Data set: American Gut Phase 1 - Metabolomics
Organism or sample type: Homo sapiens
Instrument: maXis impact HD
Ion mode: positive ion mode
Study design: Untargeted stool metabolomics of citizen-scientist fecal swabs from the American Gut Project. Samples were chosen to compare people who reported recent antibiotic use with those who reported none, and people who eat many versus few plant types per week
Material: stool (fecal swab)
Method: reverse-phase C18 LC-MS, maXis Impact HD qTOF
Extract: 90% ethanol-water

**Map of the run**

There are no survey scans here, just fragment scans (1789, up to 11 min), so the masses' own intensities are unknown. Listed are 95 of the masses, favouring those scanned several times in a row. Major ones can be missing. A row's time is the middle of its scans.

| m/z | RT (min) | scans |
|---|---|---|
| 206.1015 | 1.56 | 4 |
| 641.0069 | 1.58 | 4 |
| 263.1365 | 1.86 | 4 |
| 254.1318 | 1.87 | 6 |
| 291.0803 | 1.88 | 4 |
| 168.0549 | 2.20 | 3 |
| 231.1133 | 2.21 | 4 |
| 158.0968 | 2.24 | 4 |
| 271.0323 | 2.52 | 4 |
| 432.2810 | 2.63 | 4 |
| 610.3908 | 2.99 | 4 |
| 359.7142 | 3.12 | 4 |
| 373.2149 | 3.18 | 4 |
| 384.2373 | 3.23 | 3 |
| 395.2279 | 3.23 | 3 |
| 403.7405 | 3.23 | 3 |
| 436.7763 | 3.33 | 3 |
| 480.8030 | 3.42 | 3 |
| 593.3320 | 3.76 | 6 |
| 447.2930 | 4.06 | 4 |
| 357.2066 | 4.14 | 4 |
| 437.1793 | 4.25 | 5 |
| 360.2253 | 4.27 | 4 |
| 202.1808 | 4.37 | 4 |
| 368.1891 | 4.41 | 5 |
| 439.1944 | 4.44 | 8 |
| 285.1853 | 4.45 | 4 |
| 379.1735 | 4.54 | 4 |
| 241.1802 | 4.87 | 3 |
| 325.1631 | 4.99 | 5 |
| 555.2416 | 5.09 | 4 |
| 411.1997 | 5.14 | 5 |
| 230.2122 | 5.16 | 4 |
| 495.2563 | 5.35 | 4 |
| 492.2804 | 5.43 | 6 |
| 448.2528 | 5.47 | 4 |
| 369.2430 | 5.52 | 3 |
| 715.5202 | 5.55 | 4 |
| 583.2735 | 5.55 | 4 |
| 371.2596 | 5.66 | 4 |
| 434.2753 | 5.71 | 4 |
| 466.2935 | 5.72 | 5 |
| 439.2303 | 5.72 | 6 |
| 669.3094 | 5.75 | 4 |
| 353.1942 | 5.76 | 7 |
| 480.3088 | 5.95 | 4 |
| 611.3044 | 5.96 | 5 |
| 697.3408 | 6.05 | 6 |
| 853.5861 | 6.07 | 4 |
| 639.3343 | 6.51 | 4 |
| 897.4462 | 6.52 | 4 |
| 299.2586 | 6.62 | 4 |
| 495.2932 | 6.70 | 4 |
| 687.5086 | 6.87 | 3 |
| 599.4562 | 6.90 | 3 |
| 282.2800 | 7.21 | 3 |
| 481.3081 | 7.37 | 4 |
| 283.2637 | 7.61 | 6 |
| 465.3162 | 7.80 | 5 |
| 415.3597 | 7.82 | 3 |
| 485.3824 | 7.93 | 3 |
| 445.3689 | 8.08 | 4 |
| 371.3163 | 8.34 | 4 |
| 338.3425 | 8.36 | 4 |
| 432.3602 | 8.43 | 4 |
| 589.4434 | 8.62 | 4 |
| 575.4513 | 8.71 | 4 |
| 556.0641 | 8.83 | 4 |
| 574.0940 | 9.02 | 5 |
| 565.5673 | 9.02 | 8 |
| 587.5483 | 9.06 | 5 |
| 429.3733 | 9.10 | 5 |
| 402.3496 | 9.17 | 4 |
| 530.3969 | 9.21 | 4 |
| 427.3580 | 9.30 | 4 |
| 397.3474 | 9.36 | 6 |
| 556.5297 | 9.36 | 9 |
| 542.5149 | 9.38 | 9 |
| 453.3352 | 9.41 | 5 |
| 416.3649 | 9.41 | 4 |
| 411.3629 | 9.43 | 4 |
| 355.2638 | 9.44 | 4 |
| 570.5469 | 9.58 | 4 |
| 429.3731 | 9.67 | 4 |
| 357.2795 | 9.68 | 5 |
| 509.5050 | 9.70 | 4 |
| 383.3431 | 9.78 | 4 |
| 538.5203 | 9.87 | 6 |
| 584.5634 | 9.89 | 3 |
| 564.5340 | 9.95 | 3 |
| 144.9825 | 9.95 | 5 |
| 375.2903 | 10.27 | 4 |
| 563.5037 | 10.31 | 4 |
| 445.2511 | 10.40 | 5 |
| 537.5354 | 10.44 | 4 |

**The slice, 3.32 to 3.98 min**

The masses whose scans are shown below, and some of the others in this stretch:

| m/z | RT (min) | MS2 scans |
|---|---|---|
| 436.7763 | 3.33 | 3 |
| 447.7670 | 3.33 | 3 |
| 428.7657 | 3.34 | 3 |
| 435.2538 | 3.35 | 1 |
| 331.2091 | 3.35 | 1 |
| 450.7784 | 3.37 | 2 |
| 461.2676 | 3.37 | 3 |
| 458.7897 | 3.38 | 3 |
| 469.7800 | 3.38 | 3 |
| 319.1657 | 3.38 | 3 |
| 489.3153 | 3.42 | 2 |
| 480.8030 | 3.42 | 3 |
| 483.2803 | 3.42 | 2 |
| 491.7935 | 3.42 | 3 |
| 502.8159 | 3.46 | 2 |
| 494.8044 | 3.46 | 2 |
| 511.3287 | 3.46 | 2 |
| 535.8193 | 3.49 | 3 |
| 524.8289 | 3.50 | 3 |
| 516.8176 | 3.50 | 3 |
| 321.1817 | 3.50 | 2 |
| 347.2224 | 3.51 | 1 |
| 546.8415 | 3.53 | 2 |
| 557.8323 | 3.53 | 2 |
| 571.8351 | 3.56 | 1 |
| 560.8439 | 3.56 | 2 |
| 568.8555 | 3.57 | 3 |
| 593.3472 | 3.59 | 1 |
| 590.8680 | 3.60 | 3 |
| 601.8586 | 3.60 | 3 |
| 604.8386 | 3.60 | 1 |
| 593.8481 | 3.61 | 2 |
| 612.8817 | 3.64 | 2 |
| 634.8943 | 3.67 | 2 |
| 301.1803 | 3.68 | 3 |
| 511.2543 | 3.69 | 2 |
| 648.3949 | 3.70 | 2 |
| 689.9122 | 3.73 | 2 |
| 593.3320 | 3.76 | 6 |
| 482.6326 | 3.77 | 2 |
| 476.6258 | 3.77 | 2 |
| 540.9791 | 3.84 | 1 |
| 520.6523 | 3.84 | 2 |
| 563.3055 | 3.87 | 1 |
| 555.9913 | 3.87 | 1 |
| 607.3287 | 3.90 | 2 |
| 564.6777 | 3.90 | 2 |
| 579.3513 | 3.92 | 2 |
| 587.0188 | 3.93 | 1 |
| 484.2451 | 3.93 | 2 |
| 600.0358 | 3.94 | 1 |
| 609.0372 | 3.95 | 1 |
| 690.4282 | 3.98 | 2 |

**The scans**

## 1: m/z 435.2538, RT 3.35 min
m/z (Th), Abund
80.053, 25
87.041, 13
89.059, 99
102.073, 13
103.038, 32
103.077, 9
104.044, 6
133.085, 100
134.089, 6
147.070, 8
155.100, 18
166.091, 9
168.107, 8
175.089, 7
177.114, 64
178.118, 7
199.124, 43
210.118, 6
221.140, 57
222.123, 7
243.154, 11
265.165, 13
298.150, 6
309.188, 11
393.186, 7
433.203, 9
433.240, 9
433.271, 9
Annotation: Fragments with one fitting formula: 103.038 C4H7O3+, 89.059 C4H9O2+. Often a marker: 89.059 (polyethylene glycol unit); isomers are possible. No formula scored well. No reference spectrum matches.

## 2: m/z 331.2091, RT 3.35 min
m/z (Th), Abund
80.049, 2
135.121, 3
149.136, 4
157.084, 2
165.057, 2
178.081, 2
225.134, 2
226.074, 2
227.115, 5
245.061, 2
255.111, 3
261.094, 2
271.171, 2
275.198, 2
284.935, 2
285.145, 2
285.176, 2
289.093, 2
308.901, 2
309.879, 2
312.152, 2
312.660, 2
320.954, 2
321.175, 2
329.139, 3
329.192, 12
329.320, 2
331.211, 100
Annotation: Fragments with one fitting formula: 80.049 C5H6N+. No formula scored well. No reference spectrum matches.

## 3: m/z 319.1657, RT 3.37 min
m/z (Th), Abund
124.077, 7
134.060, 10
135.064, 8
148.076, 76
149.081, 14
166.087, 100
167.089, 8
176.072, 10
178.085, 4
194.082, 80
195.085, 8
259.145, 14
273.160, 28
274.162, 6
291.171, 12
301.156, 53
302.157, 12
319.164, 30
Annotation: C17H23N2O4+; most likely C17H22N2O4 as [M+H]+. No structure assigned. Estimated probability 0.95.

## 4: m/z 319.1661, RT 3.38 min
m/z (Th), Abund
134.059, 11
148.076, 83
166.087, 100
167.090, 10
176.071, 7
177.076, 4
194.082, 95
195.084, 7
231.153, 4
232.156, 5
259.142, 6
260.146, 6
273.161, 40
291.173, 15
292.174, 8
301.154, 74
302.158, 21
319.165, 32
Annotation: C17H23N2O4+; most likely C17H22N2O4 as [M+H]+. No structure assigned. Estimated probability 0.94.

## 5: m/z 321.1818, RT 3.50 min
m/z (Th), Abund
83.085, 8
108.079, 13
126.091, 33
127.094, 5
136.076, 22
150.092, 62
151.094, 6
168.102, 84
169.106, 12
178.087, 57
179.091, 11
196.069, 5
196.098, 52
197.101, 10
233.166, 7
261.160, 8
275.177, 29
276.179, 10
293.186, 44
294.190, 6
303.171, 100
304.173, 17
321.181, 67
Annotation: C17H25N2O4+; most likely C17H24N2O4 as [M+H]+. No structure assigned. Estimated probability 0.90.

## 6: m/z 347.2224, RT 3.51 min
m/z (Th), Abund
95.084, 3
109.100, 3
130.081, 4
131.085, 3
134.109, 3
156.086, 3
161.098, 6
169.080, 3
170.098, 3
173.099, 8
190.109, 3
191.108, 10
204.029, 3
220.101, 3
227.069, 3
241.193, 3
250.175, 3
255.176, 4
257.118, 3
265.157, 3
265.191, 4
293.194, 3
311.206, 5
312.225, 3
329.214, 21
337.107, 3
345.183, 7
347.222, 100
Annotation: Tentative composition C21H31O4+.

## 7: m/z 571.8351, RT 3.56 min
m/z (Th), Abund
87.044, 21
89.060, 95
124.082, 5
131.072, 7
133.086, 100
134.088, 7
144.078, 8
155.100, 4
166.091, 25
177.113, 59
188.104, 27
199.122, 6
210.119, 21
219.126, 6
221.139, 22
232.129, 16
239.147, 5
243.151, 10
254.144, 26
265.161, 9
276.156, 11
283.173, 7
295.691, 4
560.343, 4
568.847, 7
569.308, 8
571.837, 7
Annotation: Fragments with one fitting formula: 89.060 C4H9O2+, 87.044 C4H7O2+. Often a marker: 89.060 (polyethylene glycol unit); isomers are possible. No formula scored well. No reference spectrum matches.

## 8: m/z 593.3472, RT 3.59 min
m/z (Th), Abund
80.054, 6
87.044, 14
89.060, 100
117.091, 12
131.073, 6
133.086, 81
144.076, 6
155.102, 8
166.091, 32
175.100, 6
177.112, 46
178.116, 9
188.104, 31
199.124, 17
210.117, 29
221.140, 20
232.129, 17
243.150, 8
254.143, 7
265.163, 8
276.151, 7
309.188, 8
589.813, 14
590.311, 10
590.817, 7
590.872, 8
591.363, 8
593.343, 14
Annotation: Fragments with one fitting formula: 117.091 C6H13O2+, 89.060 C4H9O2+, 87.044 C4H7O2+. Often a marker: 89.060 (polyethylene glycol unit); isomers are possible. No formula scored well. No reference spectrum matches.

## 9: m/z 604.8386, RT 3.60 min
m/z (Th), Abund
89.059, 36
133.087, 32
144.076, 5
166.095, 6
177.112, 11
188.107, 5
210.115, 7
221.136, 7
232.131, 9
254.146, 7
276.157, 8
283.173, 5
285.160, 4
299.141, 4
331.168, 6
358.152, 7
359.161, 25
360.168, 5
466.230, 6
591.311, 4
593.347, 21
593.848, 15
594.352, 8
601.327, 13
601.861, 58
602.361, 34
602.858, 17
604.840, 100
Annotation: Fragments with one fitting formula: 144.076 C5H10N3O2+, 89.059 C4H9O2+. Often a marker: 89.059 (polyethylene glycol unit); isomers are possible. No formula scored well. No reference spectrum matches.

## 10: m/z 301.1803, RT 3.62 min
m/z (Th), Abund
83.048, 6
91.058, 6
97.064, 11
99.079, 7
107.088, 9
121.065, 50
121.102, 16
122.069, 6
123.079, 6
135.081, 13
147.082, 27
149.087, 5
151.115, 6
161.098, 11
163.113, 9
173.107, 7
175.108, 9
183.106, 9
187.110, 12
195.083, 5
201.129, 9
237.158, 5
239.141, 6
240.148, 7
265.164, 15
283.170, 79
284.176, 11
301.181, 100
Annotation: The ion is C19H25O3+. Estimated probability 1.00. Likely class: Steroids and steroid derivatives.
Chance of each structure for C19H24O3 [M+H]+:
26% adrenosterone, CC12CC(=O)C3C(CCC4=CC(=O)CCC43C)C1CCC2=O
13% CC12C=CC(=O)C=C1CCC1C2C(O)CC2(C)C(=O)CCC12
10% Testolactone, CC12CCC3C(CCC4=CC(=O)C=CC43C)C1CCC(=O)O2
4% CC12CC(=O)CC1C1CCC3=CC(=O)CCC3(C)C1C(=O)C2
47% something else

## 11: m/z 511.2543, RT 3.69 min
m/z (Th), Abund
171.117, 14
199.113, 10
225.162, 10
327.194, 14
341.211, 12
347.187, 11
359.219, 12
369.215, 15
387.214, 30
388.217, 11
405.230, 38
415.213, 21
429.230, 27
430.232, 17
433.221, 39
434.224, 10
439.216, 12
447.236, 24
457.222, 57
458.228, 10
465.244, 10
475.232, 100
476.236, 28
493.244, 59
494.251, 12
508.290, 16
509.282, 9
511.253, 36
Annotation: The ion is C26H39O10+. Estimated probability 0.94.

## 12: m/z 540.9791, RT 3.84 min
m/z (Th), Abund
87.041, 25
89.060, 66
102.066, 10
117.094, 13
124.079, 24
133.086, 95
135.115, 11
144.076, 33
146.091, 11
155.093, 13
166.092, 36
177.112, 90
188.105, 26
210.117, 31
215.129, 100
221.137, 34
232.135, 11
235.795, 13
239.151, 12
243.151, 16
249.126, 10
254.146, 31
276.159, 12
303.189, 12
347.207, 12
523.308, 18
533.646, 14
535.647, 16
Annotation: Fragments with one fitting formula: 144.076 C5H10N3O2+, 133.086 C6H13O3+, 102.066 C3H8N3O+, 89.060 C4H9O2+. Often a marker: 133.086 (polyethylene glycol unit), 89.060 (polyethylene glycol unit); isomers are possible. No formula scored well. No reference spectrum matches.

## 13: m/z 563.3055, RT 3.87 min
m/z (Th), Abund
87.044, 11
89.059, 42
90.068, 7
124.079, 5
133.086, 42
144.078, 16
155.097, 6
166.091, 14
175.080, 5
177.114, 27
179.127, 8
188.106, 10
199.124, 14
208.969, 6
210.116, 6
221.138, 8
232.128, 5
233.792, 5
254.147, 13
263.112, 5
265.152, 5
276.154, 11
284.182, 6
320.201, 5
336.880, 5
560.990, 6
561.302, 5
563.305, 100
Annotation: Tentative composition C25H48NaO12+. Another ion of the same compound would help confirm this.

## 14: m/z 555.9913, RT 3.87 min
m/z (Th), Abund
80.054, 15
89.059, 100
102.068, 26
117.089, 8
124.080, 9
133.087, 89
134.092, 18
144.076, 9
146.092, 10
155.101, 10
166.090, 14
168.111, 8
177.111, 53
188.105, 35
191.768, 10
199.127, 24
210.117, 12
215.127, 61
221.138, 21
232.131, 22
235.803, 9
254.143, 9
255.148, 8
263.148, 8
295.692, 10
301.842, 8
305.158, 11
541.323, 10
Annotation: Fragments with one fitting formula: 146.092 C5H12N3O2+, 144.076 C5H10N3O2+, 133.087 C6H13O3+, 89.059 C4H9O2+. Often a marker: 133.087 (polyethylene glycol unit), 89.059 (polyethylene glycol unit); isomers are possible. No formula scored well. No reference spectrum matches.

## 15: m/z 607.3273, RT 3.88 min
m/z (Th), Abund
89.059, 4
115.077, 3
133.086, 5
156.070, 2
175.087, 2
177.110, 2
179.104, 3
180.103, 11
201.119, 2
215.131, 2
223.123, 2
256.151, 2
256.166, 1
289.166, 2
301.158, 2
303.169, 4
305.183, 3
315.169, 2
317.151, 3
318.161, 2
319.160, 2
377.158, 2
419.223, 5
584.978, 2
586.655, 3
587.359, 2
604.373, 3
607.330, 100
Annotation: Tentative composition C27H52NaO13+. Another ion of the same compound would help confirm this.

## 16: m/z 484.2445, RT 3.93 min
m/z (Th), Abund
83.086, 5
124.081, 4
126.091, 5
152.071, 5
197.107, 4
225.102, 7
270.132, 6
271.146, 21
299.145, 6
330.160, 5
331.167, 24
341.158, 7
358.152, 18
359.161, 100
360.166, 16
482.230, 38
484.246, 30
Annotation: C26H34N3O6+; most likely C26H33N3O6 as [M+H]+. No structure assigned. A better scan would help confirm this. Estimated probability 0.72.

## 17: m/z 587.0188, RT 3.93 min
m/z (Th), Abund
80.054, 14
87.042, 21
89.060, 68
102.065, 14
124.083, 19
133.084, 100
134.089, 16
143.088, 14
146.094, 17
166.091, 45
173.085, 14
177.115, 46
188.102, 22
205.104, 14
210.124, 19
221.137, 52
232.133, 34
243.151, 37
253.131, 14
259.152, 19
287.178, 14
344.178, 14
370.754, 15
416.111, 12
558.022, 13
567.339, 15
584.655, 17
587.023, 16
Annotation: Fragments with one fitting formula: 102.065 C3H8N3O+, 89.060 C4H9O2+. Often a marker: 89.060 (polyethylene glycol unit); isomers are possible. No formula scored well. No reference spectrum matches.

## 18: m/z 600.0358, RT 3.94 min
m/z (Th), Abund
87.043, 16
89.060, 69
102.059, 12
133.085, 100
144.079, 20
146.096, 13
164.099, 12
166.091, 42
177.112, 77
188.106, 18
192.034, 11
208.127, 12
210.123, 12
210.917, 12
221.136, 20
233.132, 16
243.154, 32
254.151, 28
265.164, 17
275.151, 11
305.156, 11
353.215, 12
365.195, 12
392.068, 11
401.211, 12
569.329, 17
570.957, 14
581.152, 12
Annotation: Fragments with one fitting formula: 146.096 C10H12N+, 89.060 C4H9O2+. Often a marker: 89.060 (polyethylene glycol unit); isomers are possible. No formula scored well. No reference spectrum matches.

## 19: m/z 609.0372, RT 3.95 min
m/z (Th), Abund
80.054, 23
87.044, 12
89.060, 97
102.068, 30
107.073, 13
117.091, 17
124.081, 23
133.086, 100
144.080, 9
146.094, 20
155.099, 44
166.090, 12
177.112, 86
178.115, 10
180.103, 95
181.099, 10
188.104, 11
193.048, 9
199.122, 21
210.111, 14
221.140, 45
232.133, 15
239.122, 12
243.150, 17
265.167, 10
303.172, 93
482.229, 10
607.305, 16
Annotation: Fragments with one fitting formula: 144.080 C10H10N+, 89.060 C4H9O2+, 87.044 C4H7O2+. Often a marker: 89.060 (polyethylene glycol unit); isomers are possible. No formula scored well. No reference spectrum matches.

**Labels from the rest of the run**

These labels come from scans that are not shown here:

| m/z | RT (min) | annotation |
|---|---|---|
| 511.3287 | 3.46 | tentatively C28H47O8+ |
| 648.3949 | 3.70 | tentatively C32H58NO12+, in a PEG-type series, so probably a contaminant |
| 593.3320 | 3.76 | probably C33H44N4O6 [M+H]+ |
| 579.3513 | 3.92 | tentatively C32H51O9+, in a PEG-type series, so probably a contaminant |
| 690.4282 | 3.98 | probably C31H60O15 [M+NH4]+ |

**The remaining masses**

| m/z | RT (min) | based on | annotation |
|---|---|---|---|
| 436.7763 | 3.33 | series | probably a PEG-type polymer or detergent, one of a series with steps of C2H4O |
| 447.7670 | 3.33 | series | probably a PEG-type polymer or detergent, one of a series with steps of C2H4O |
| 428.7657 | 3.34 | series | probably a PEG-type polymer or detergent, one of a series with steps of C2H4O |
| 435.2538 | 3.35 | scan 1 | unknown |
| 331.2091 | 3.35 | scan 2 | unknown |
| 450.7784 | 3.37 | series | probably a PEG-type polymer or detergent, one of a series with steps of C2H4O |
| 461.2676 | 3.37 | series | probably a PEG-type polymer or detergent, one of a series with steps of C2H4O |
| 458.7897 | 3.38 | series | probably a PEG-type polymer or detergent, one of a series with steps of C2H4O |
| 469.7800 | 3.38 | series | probably a PEG-type polymer or detergent, one of a series with steps of C2H4O |
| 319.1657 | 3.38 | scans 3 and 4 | probably C17H22N2O4 [M+H]+ |
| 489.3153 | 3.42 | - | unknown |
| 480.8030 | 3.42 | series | probably a PEG-type polymer or detergent, one of a series with steps of C2H4O |
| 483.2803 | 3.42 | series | probably a PEG-type polymer or detergent, one of a series with steps of C2H4O |
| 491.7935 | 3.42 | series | probably a PEG-type polymer or detergent, one of a series with steps of C2H4O |
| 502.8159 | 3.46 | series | probably a PEG-type polymer or detergent, one of a series with steps of C2H4O |
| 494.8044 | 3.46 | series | probably a PEG-type polymer or detergent, one of a series with steps of C2H4O |
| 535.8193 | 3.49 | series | probably a PEG-type polymer or detergent, one of a series with steps of C2H4O |
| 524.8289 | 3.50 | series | probably a PEG-type polymer or detergent, one of a series with steps of C2H4O |
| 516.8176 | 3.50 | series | probably a PEG-type polymer or detergent, one of a series with steps of C2H4O |
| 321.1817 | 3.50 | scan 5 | probably C17H24N2O4 [M+H]+ |
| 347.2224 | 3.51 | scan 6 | tentatively C21H31O4+ |
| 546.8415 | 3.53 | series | probably a PEG-type polymer or detergent, one of a series with steps of C2H4O |
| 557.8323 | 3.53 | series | probably a PEG-type polymer or detergent, one of a series with steps of C2H4O |
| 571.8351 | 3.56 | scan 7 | unknown |
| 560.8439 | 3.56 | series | probably a PEG-type polymer or detergent, one of a series with steps of C2H4O |
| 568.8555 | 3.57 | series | probably a PEG-type polymer or detergent, one of a series with steps of C2H4O |
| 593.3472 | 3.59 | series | probably a PEG-type polymer or detergent, one of a series with steps of C2H4O |
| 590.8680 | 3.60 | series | probably a PEG-type polymer or detergent, one of a series with steps of C2H4O |
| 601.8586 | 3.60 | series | probably a PEG-type polymer or detergent, one of a series with steps of C2H4O |
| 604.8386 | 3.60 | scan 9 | unknown |
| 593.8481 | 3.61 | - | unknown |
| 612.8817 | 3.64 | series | probably a PEG-type polymer or detergent, one of a series with steps of C2H4O |
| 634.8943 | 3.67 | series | probably a PEG-type polymer or detergent, one of a series with steps of C2H4O |
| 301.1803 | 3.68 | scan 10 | C19H25O3+ |
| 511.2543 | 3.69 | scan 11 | C26H39O10+ |
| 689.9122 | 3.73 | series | probably a PEG-type polymer or detergent, one of a series with steps of C2H4O |
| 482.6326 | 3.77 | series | probably a PEG-type polymer or detergent, one of a series with steps of C2H4O |
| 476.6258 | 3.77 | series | probably a PEG-type polymer or detergent, one of a series with steps of C2H4O |
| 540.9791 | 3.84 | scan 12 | unknown |
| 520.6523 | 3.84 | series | probably a PEG-type polymer or detergent, one of a series with steps of C2H4O |
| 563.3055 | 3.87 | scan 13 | tentatively C25H48NaO12+, in a PEG-type series, so probably a contaminant |
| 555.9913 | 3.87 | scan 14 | unknown |
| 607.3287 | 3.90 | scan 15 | tentatively C27H52NaO13+, in a PEG-type series, so probably a contaminant |
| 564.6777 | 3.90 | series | probably a PEG-type polymer or detergent, one of a series with steps of C2H4O |
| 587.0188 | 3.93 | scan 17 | unknown |
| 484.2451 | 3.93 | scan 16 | probably C26H33N3O6 [M+H]+ |
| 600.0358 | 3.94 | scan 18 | unknown |
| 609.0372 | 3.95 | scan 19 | unknown |